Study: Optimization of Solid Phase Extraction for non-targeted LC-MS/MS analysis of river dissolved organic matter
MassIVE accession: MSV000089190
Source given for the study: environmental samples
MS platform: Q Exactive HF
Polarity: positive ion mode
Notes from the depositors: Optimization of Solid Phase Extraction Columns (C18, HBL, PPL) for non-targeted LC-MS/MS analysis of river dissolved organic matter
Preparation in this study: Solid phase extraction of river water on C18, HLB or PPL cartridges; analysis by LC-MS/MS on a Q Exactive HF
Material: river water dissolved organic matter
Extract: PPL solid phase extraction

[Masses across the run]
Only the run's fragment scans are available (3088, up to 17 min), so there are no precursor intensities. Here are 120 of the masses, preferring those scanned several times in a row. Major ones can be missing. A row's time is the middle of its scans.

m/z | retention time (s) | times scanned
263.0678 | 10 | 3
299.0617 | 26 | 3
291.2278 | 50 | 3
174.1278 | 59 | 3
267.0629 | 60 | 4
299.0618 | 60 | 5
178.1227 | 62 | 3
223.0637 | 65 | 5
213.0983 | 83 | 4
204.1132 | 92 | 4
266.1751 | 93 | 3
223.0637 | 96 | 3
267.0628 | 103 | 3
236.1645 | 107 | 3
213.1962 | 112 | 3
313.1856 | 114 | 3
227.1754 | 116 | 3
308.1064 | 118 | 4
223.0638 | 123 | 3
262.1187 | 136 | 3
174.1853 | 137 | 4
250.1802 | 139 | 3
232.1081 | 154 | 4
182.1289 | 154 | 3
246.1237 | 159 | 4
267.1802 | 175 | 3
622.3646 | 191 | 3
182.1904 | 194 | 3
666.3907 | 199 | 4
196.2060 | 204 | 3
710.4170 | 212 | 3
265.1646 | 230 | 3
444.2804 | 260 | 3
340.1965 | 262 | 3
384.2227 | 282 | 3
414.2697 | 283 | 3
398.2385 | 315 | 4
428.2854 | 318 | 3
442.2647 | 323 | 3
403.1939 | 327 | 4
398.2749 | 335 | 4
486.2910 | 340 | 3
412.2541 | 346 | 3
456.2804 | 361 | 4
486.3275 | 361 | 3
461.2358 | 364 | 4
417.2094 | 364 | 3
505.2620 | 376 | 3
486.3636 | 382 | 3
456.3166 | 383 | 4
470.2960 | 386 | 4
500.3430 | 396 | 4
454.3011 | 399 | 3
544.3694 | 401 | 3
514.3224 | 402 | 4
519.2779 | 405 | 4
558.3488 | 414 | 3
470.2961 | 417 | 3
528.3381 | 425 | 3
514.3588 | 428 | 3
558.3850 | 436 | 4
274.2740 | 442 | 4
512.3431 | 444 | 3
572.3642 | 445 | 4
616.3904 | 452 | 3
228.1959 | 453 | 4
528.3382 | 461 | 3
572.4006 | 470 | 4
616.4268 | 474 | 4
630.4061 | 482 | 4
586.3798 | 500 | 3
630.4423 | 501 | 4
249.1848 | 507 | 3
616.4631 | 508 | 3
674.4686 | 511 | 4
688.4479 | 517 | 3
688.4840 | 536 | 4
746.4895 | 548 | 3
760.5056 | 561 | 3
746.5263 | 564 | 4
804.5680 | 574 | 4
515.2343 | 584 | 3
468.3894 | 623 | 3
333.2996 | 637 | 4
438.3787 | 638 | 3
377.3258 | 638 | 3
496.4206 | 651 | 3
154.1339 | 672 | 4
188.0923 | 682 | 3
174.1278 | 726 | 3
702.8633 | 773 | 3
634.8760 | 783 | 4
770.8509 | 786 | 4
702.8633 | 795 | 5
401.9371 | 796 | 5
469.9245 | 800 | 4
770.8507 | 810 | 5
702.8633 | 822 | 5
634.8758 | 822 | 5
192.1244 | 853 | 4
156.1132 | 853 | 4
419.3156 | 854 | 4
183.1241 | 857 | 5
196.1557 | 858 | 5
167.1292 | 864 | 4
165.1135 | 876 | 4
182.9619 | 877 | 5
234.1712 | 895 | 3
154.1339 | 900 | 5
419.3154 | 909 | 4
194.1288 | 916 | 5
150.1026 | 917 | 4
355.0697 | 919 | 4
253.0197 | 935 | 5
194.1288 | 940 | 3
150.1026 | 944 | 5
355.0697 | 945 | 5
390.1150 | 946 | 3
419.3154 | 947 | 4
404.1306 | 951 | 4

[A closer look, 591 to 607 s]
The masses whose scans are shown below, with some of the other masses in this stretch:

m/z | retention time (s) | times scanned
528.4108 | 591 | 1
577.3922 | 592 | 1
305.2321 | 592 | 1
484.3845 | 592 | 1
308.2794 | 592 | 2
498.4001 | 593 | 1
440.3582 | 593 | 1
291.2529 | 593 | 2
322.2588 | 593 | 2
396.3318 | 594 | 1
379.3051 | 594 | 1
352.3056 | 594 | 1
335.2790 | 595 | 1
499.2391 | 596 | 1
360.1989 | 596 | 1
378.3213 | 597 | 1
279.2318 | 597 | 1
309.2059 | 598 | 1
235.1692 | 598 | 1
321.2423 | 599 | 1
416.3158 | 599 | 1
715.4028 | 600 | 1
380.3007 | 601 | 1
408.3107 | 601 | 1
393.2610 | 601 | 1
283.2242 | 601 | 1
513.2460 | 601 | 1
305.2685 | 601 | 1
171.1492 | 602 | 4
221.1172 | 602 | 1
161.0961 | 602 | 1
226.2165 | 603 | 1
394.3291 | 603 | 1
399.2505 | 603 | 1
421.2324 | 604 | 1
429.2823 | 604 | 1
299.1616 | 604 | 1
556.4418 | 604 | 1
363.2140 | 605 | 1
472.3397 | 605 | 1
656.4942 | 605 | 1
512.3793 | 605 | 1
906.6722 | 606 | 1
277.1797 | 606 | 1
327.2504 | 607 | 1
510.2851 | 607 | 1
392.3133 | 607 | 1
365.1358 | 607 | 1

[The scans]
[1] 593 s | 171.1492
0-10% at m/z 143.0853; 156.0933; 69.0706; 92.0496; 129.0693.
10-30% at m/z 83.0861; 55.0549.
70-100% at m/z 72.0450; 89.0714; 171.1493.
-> Likely formula C9H18N2O ([M+H]+, ion C9H19N2O+). (p = 0.89).
Candidates for C9H18N2O [M+H]+, with the chance of each: 3-Cyclohexyl-1,1-dimethylurea, CN(C)C(=O)NC1CCCCC1: 24%; not listed: 76%
Assigned peaks: 171.1493 precursor; 89.0714 C3H9N2O+ loss of C6H10; 83.0861 C6H11+ loss of C3H8N2O; 72.0450 C3H6NO+ loss of C6H13N; 55.0549 C4H7+

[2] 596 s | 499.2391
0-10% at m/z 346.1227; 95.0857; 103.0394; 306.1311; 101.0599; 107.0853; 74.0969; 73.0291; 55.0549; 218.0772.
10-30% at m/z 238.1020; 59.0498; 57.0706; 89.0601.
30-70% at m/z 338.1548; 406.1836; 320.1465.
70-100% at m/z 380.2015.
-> Likely CC(C)c1c(C(=O)Nc2ccccc2)c(-c2ccccc2)c(-c2ccc(F)cc2)n1CCCCC(=O)O (C31H31FN2O3, [M+H]+). (p = 0.76).
Candidates for C31H31FN2O3 [M+H]+, with the chance of each: CC(C)c1c(C(=O)Nc2ccccc2)c(-c2ccccc2)c(-c2ccc(F)cc2)n1CCCCC(=O)O: 76%; not listed: 24%
Assigned peaks: 406.1836 C28H23FN2+•; 380.2015 C27H26NO+; 107.0853 C8H11+; 103.0394 C4H7O3+; 101.0599 C5H9O2+; 95.0857 C7H11+; 74.0969 C4H12N+; 73.0291 C3H5O2+; 59.0498 C3H7O+; 57.0706 C4H9+; 55.0549 C4H7+

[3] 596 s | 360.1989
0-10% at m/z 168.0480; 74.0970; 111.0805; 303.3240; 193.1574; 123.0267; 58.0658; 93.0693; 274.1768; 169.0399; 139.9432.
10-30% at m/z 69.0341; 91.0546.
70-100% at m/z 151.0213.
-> Candidate ion formulas, none certain: C21H30NO2S+ 0.77. If right, neutral C21H29NO2S, [M+H]+. Under C21H30NO2S+: peaks explained: 168.0480 C8H10NOS+, 151.0213 C8H7OS+, 123.0267 C7H7S+, 111.0805 C7H11O+, 91.0546 C7H7+, 74.0970 C4H12N+, 69.0341 C4H5O+, 58.0658 C3H8N+.

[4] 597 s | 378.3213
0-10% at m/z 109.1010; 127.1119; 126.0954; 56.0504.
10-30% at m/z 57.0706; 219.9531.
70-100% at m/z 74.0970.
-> Ion formula probably C20H44NO5+. (p = 0.74).
Assigned peaks: 127.1119 C8H15O+; 109.1010 C8H13+; 74.0970 C4H12N+; 57.0706 C4H9+

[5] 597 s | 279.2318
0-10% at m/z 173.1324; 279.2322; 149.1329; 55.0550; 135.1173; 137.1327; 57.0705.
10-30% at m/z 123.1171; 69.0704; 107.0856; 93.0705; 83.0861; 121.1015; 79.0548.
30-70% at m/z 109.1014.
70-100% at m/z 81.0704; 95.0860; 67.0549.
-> Composition C18H31O2+; not identified further. (p = 1.00). Likely class: Fatty Acyls.
Assigned peaks: 279.2322 precursor; 149.1329 C11H17+; 137.1327 C10H17+; 135.1173 C10H15+; 123.1171 C9H15+; 121.1015 C9H13+; 109.1014 C8H13+; 107.0856 C8H11+; 95.0860 C7H11+; 93.0705 C7H9+; 83.0861 C6H11+; 81.0704 C6H9+; 79.0548 C6H7+; 69.0704 C5H9+; 67.0549 C5H7+; 57.0705 C4H9+; 55.0550 C4H7+

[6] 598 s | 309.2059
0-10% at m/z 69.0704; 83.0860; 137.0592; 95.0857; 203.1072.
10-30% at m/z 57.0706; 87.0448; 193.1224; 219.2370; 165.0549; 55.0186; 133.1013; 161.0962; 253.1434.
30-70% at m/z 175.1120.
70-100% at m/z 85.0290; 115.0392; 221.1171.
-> Likely formula C18H28O4 ([M+H]+, ion C18H29O4+). (p = 0.82).
Assigned peaks: 253.1434 C14H21O4+ loss of C4H8; 221.1171 C13H17O3+ loss of C5H12O; 193.1224 C12H17O2+; 175.1120 C12H15O+; 165.0549 C9H9O3+; 161.0962 C11H13O+; 137.0592 C8H9O2+; 133.1013 C10H13+; 115.0392 C5H7O3+; 95.0857 C7H11+; 87.0448 C4H7O2+; 85.0290 C4H5O2+; 83.0860 C6H11+; 69.0704 C5H9+; 57.0706 C4H9+; 55.0186 C3H3O+

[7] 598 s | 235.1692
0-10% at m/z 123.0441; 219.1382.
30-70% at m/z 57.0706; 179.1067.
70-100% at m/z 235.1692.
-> Likely 3,5-Ditert-butyl-4-hydroxybenzaldehyde, CC(C)(C)c1cc(C=O)cc(C(C)(C)C)c1O (C15H22O2, [M+H]+). (p = 0.88).
Candidates for C15H22O2 [M+H]+, with the chance of each: 3,5-Ditert-butyl-4-hydroxybenzaldehyde, CC(C)(C)c1cc(C=O)cc(C(C)(C)C)c1O: 88%; 3,5-Di-tert-butylsalicylaldehyde, CC(C)(C)c1cc(C=O)c(O)c(C(C)(C)C)c1: 6%; not listed: 6%
Assigned peaks: 235.1692 precursor; 179.1067 C11H15O2+ loss of C4H8; 123.0441 C7H7O2+; 57.0706 C4H9+

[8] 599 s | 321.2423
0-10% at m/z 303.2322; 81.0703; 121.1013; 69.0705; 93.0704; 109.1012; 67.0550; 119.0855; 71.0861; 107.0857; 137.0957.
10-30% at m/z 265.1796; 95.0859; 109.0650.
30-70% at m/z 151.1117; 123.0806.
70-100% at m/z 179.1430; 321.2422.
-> Composition C20H33O3+; not identified further. (p = 1.00).
Assigned peaks: 321.2422 precursor; 303.2322 C20H31O2+ loss of H2O; 265.1796 C16H25O3+ loss of C4H8; 179.1430 C12H19O+; 151.1117 C10H15O+; 137.0957 C9H13O+; 123.0806 C8H11O+; 121.1013 C9H13+; 119.0855 C9H11+; 109.1012 C8H13+; 109.0650 C7H9O+; 107.0857 C8H11+; 95.0859 C7H11+; 93.0704 C7H9+; 81.0703 C6H9+; 71.0861 C5H11+; 69.0705 C5H9+; 67.0550 C5H7+

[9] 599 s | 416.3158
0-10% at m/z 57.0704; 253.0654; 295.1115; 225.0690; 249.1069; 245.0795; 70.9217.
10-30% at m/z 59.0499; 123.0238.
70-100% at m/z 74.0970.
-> Ion formula probably C26H42NO3+. (p = 0.86).
Assigned peaks: 74.0970 C4H12N+; 59.0499 C3H7O+; 57.0704 C4H9+

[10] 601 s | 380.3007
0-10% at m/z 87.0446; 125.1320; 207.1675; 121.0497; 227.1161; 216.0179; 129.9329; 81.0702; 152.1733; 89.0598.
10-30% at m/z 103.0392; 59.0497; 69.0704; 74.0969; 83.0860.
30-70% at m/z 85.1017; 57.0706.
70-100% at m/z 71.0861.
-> Likely formula C19H38O6 ([M+NH4]+, ion C19H42NO6+). (p = 0.85).
Assigned peaks: 103.0392 C4H7O3+; 85.1017 C6H13+; 83.0860 C6H11+; 71.0861 C5H11+; 69.0704 C5H9+; 59.0497 C3H7O+; 57.0706 C4H9+

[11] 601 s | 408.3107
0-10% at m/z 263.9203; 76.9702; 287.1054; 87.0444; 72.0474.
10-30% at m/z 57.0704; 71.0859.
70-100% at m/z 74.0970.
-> Composition C24H42NO4+; not identified further. (p = 0.95).
Assigned peaks: 87.0444 C4H7O2+; 74.0970 C4H12N+; 71.0859 C5H11+; 57.0704 C4H9+

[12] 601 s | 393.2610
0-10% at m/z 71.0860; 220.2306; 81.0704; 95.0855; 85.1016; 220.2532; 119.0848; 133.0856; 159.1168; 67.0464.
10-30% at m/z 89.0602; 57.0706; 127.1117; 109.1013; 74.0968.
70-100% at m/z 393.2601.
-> By mass alone: 159.1168 C12H15+, 127.1117 C8H15O+, 109.1013 C8H13+, 95.0855 C7H11+, 89.0602 C4H9O2+, 85.1016 C6H13+, 81.0704 C6H9+, 74.0968 C4H12N+, 71.0860 C5H11+. Often a marker: 89.0602 (polyethylene glycol unit); isomers are possible.

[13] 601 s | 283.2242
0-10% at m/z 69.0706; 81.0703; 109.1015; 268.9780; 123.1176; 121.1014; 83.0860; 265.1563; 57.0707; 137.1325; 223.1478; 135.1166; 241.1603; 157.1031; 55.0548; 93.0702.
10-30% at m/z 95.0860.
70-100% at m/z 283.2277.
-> By mass alone: 83.0860 C6H11+, 81.0703 C6H9+.

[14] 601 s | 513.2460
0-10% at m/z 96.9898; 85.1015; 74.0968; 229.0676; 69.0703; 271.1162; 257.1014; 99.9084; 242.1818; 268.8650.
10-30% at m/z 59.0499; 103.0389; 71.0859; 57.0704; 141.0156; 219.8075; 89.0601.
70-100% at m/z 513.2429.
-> By mass alone: 103.0389 C4H7O3+, 89.0601 C4H9O2+, 85.1015 C6H13+, 74.0968 C4H12N+, 71.0859 C5H11+, 69.0703 C5H9+, 57.0704 C4H9+. Often a marker: 89.0601 (polyethylene glycol unit); isomers are possible.

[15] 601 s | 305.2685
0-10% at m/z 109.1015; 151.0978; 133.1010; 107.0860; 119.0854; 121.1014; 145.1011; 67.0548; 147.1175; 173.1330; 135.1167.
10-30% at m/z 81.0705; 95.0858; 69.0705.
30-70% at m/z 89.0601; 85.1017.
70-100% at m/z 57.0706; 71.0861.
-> Likely formula C17H36O4 ([M+H]+, ion C17H37O4+). (p = 0.95). Likely class: Organooxygen compounds.
Candidates for C17H36O4 [M+H]+, with the chance of each: 2-[2-(2-undecoxyethoxy)ethoxy]ethanol, CCCCCCCCCCCOCCOCCOCCO: 17%; 2-[2-[2-(8-methyldecoxy)ethoxy]ethoxy]ethanol, CCC(C)CCCCCCCOCCOCCOCCO: 13%; not listed: 70%
Assigned peaks: 147.1175 C11H15+; 135.1167 C10H15+; 133.1010 C10H13+; 121.1014 C9H13+; 119.0854 C9H11+; 109.1015 C8H13+; 107.0860 C8H11+; 95.0858 C7H11+; 85.1017 C6H13+; 81.0705 C6H9+; 71.0861 C5H11+; 69.0705 C5H9+; 67.0548 C5H7+; 57.0706 C4H9+

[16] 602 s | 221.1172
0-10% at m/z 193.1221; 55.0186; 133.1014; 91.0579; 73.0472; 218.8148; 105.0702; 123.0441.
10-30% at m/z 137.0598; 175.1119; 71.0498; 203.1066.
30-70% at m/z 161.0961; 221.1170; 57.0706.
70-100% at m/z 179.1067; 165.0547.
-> Composition C13H17O3+; not identified further. (p = 1.00).
Assigned peaks: 221.1170 precursor; 203.1066 C13H15O2+ loss of H2O; 193.1221 C12H17O2+ loss of CO; 179.1067 C11H15O2+ loss of C2H2O; 175.1119 C12H15O+ loss of CH2O2; 165.0547 C9H9O3+ loss of C4H8; 161.0961 C11H13O+ loss of C2H4O2; 137.0598 C8H9O2+ loss of C5H8O; 133.1014 C10H13+ loss of C3H4O3; 71.0498 C4H7O+; 57.0706 C4H9+; 55.0186 C3H3O+

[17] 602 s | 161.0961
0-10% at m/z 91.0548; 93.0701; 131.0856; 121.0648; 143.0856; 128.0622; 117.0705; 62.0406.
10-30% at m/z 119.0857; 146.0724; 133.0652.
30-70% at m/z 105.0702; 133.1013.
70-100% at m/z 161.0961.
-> Composition C11H13O+; not identified further. (p = 1.00).
Assigned peaks: 161.0961 precursor; 146.0724 C10H10O+•; 143.0856 C11H11+ loss of H2O; 133.1013 C10H13+ loss of CO; 133.0652 C9H9O+ loss of C2H4; 131.0856 C10H11+ loss of CH2O; 121.0648 C8H9O+ loss of C3H4; 119.0857 C9H11+ loss of C2H2O; 117.0705 C9H9+ loss of C2H4O; 105.0702 C8H9+ loss of C3H4O; 93.0701 C7H9+ loss of C4H4O; 91.0548 C7H7+ loss of C4H6O

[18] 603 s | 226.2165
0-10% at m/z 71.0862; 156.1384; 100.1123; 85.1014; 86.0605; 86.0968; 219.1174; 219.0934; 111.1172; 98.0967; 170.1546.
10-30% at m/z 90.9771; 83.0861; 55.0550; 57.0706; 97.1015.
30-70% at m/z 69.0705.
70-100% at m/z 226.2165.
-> Composition C14H28NO+; not identified further. (p = 1.00).
Assigned peaks: 226.2165 precursor; 170.1546 C10H20NO+ loss of C4H8; 156.1384 C9H18NO+ loss of C5H10; 111.1172 C8H15+; 100.1123 C6H14N+; 98.0967 C6H12N+; 97.1015 C7H13+; 86.0968 C5H12N+; 86.0605 C4H8NO+; 85.1014 C6H13+; 83.0861 C6H11+; 71.0862 C5H11+; 69.0705 C5H9+; 57.0706 C4H9+; 55.0550 C4H7+

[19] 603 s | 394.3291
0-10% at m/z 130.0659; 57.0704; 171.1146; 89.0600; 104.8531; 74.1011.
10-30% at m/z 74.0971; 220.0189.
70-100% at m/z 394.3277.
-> Composition C22H45NNaO3+; not identified further. This ion alone may not settle the call. (p = 0.97).
Assigned peaks: 394.3277 precursor; 74.0971 C4H12N+; 57.0704 C4H9+

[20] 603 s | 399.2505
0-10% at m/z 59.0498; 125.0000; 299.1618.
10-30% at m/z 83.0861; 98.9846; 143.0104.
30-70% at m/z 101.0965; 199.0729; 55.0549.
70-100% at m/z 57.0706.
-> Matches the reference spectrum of Tri(butoxyethyl)phosphate. Formula C18H39O7P, ion [M+H]+, structure CCCCOCCOP(=O)(OCCOCCCC)OCCOCCCC.
Assigned peaks: 299.1618 C12H28O6P+; 199.0729 C6H16O5P+; 143.0104 C2H8O5P+; 125.0000 C2H6O4P+; 101.0965 C6H13O+; 98.9846 H4O4P+; 83.0861 C6H11+; 59.0498 C3H7O+; 57.0706 C4H9+; 55.0549 C4H7+

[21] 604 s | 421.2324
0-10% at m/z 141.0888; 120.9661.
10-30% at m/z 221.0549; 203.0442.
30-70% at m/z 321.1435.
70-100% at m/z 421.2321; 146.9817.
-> Appears at about the same time as scan 20, and the two masses fit one molecule, C18H39O7P, as [M+H]+ there and [M+Na]+ here. So this ion is probably C18H39NaO7P+.
Candidates for C18H39O7P [M+Na]+, with the chance of each: Tri(butoxyethyl)phosphate, CCCCOCCOP(=O)(OCCOCCCC)OCCOCCCC: 17%; not listed: 83%
Assigned peaks: 421.2321 precursor; 321.1435 C12H27NaO6P+; 221.0549 C6H15NaO5P+; 203.0442 C6H13NaO4P+; 146.9817 C2H5NaO4P+; 141.0888 C6H14NaO2+

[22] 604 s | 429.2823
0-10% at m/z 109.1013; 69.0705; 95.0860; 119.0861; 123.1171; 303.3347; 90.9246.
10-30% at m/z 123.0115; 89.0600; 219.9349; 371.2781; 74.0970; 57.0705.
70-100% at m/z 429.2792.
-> By mass alone: 123.1171 C9H15+, 119.0861 C9H11+, 109.1013 C8H13+, 95.0860 C7H11+, 89.0600 C4H9O2+, 74.0970 C4H12N+. Often a marker: 89.0600 (polyethylene glycol unit); isomers are possible.

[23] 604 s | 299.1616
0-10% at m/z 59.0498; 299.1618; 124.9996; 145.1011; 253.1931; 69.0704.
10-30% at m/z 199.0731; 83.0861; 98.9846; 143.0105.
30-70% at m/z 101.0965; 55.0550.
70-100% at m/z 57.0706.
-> Bis(2-butoxyethyl) hydrogen phosphate, C12H27O6P, [M+H]+, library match (level 2). SMILES CCCCOCCOP(=O)(O)OCCOCCCC.
Assigned peaks: 299.1618 precursor; 199.0731 C6H16O5P+; 143.0105 C2H8O5P+; 101.0965 C6H13O+; 98.9846 H4O4P+; 83.0861 C6H11+; 59.0498 C3H7O+; 57.0706 C4H9+; 55.0550 C4H7+

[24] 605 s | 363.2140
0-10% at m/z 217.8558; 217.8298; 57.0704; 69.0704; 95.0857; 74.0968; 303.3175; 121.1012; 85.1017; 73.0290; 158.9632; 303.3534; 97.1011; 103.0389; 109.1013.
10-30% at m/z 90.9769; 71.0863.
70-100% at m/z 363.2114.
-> By mass alone: 121.1012 C9H13+, 109.1013 C8H13+, 103.0389 C4H7O3+, 97.1011 C7H13+, 95.0857 C7H11+, 85.1017 C6H13+, 74.0968 C4H12N+, 69.0704 C5H9+, 57.0704 C4H9+.

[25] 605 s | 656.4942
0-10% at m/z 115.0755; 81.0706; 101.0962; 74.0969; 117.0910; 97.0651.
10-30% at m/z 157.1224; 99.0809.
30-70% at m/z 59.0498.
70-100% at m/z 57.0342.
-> Likely formula C33H66O11 ([M+NH4]+, ion C33H70NO11+). (p = 0.96). Likely class: Organooxygen compounds.
Candidates for C33H66O11 [M+NH4]+, with the chance of each: C=CCOCC(C)OCC(C)OCC(C)OCC(C)OCC(C)OCC(C)OCC(C)OCC(C)OCC(C)OCC(C)O (in silico): 10%; C=CCOC(C)COC(C)COC(C)COC(C)COC(C)COC(C)COC(C)COC(C)COC(C)COC(C)CO (in silico): 8%; CCC(C)(C)C(=O)OCC(C)OCC(C)OCC(C)OCC(C)OCC(C)OCC(C)OCC(C)OCC(C)OCC(C)O: 3%; C=CCOCCCOCCCOCCCOCCCOCCCOCCCOCCCOCCCOCCCOCC(C)O: 3%; not listed: 76%
Assigned peaks: 157.1224 C9H17O2+; 115.0755 C6H11O2+; 101.0962 C6H13O+; 99.0809 C6H11O+; 81.0706 C6H9+; 59.0498 C3H7O+; 57.0342 C3H5O+

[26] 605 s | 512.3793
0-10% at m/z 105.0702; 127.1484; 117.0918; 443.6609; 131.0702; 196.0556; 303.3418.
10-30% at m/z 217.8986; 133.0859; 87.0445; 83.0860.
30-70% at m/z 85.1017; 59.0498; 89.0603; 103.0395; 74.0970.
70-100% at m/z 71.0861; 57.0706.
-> Composition C25H54NO9+; not identified further. (p = 0.99). Likely class: Carboxylic acids and derivatives.
Assigned peaks: 133.0859 C6H13O3+; 131.0702 C6H11O3+; 127.1484 C9H19+; 117.0918 C6H13O2+; 105.0702 C8H9+; 103.0395 C4H7O3+; 89.0603 C4H9O2+; 87.0445 C4H7O2+; 85.1017 C6H13+; 83.0860 C6H11+; 71.0861 C5H11+; 59.0498 C3H7O+; 57.0706 C4H9+

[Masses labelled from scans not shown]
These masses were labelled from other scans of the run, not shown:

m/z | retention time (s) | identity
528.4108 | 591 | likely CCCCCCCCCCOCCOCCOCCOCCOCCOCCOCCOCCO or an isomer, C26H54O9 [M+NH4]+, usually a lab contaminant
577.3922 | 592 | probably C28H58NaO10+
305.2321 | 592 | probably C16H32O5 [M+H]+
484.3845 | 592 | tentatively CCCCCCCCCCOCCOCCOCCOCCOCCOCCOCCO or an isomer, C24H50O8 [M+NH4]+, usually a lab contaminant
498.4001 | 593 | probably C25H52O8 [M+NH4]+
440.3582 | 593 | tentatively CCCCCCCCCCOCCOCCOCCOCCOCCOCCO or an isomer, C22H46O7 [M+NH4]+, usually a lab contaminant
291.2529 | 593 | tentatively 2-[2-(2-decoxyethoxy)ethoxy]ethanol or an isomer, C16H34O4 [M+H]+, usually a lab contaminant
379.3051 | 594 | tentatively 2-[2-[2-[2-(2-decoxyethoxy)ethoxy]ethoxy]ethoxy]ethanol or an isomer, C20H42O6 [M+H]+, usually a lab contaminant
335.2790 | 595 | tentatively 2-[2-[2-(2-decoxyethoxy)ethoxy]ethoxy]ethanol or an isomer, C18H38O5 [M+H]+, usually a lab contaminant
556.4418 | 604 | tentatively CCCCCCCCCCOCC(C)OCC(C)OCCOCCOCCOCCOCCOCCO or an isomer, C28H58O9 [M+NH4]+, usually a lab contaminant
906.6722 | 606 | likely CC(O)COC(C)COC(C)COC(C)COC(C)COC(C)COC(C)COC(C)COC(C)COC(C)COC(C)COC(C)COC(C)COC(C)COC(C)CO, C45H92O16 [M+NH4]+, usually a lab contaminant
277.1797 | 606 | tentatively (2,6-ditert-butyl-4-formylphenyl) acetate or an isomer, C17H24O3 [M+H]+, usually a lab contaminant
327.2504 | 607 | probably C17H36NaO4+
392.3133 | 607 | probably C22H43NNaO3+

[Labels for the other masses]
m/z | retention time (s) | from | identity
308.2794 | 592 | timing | probably [M+NH4]+ of the molecule that gives 291.2529 (tentatively 2-[2-(2-decoxyethoxy)ethoxy]ethanol or an isomer), usually a lab contaminant
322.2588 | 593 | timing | probably [M+NH4]+ of the molecule that gives 305.2321 (C16H32O5)
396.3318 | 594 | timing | probably [M+NH4]+ of the molecule that gives 379.3051 (C20H42O6), usually a lab contaminant
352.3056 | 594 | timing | probably [M+NH4]+ of the molecule that gives 335.2790 (C18H38O5), usually a lab contaminant
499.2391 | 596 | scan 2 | likely CC(C)c1c(C(=O)Nc2ccccc2)c(-c2ccccc2)c(-c2ccc(F)cc2)n1CCCCC(=O)O, C31H31FN2O3 [M+H]+
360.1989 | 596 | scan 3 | unassigned
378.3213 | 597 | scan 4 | tentatively C20H44NO5+
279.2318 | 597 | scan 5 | C18H31O2+
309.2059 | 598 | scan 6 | probably C18H28O4 [M+H]+
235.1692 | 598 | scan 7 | likely 3,5-Ditert-butyl-4-hydroxybenzaldehyde, C15H22O2 [M+H]+, usually a lab contaminant
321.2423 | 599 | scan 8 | C20H33O3+
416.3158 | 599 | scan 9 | tentatively C26H42NO3+
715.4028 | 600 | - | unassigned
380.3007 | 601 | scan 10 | probably C19H38O6 [M+NH4]+
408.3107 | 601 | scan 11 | C24H42NO4+
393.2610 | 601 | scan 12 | unassigned
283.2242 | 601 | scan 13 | unassigned
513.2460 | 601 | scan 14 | unassigned
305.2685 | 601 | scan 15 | probably C17H36O4 [M+H]+
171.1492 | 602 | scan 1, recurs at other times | probably C9H18N2O [M+H]+ (perhaps background, or a peak's tail)
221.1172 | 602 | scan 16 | C13H17O3+
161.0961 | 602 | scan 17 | C11H13O+
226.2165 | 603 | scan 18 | C14H28NO+
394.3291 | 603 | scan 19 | probably C22H45NNaO3+
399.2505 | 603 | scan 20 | putatively Tri(butoxyethyl)phosphate, C18H39O7P [M+H]+, usually a lab contaminant
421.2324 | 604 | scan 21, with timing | probably [M+Na]+ of the molecule that gives 399.2505 (putatively Tri(butoxyethyl)phosphate), usually a lab contaminant
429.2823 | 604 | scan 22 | unassigned
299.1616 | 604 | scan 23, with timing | putatively Bis(2-butoxyethyl) hydrogen phosphate, C12H27O6P [M+H]+, usually a lab contaminant, though it may just be [M+Na]+ of the molecule that gives 277.1797 (tentatively (2,6-ditert-butyl-4-formylphenyl) acetate or an isomer), usually a lab contaminant
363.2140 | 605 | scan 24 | unassigned
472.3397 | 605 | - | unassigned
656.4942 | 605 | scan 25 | probably C33H66O11 [M+NH4]+
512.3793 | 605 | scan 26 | C25H54NO9+
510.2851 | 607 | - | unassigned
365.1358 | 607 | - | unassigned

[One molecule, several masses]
- At 592 s, 2 masses probably come from one molecule, C16H32O5: 305.2321 [M+H]+ and 322.2588 [M+NH4]+.
- At 593 s, 2 masses probably come from one molecule, tentatively 2-[2-(2-decoxyethoxy)ethoxy]ethanol or an isomer (C16H34O4), usually a lab contaminant: 291.2529 [M+H]+ and 308.2794 [M+NH4]+.
- At 594 s, 2 masses probably come from one molecule, tentatively 2-[2-[2-[2-(2-decoxyethoxy)ethoxy]ethoxy]ethoxy]ethanol or an isomer (C20H42O6), usually a lab contaminant: 379.3051 [M+H]+ and 396.3318 [M+NH4]+.
- At 595 s, 2 masses probably come from one molecule, tentatively 2-[2-[2-(2-decoxyethoxy)ethoxy]ethoxy]ethanol or an isomer (C18H38O5), usually a lab contaminant: 335.2790 [M+H]+ and 352.3056 [M+NH4]+.
- At 603 s, 2 masses probably come from one molecule, putatively Tri(butoxyethyl)phosphate (C18H39O7P), usually a lab contaminant: 399.2505 [M+H]+ and 421.2324 [M+Na]+.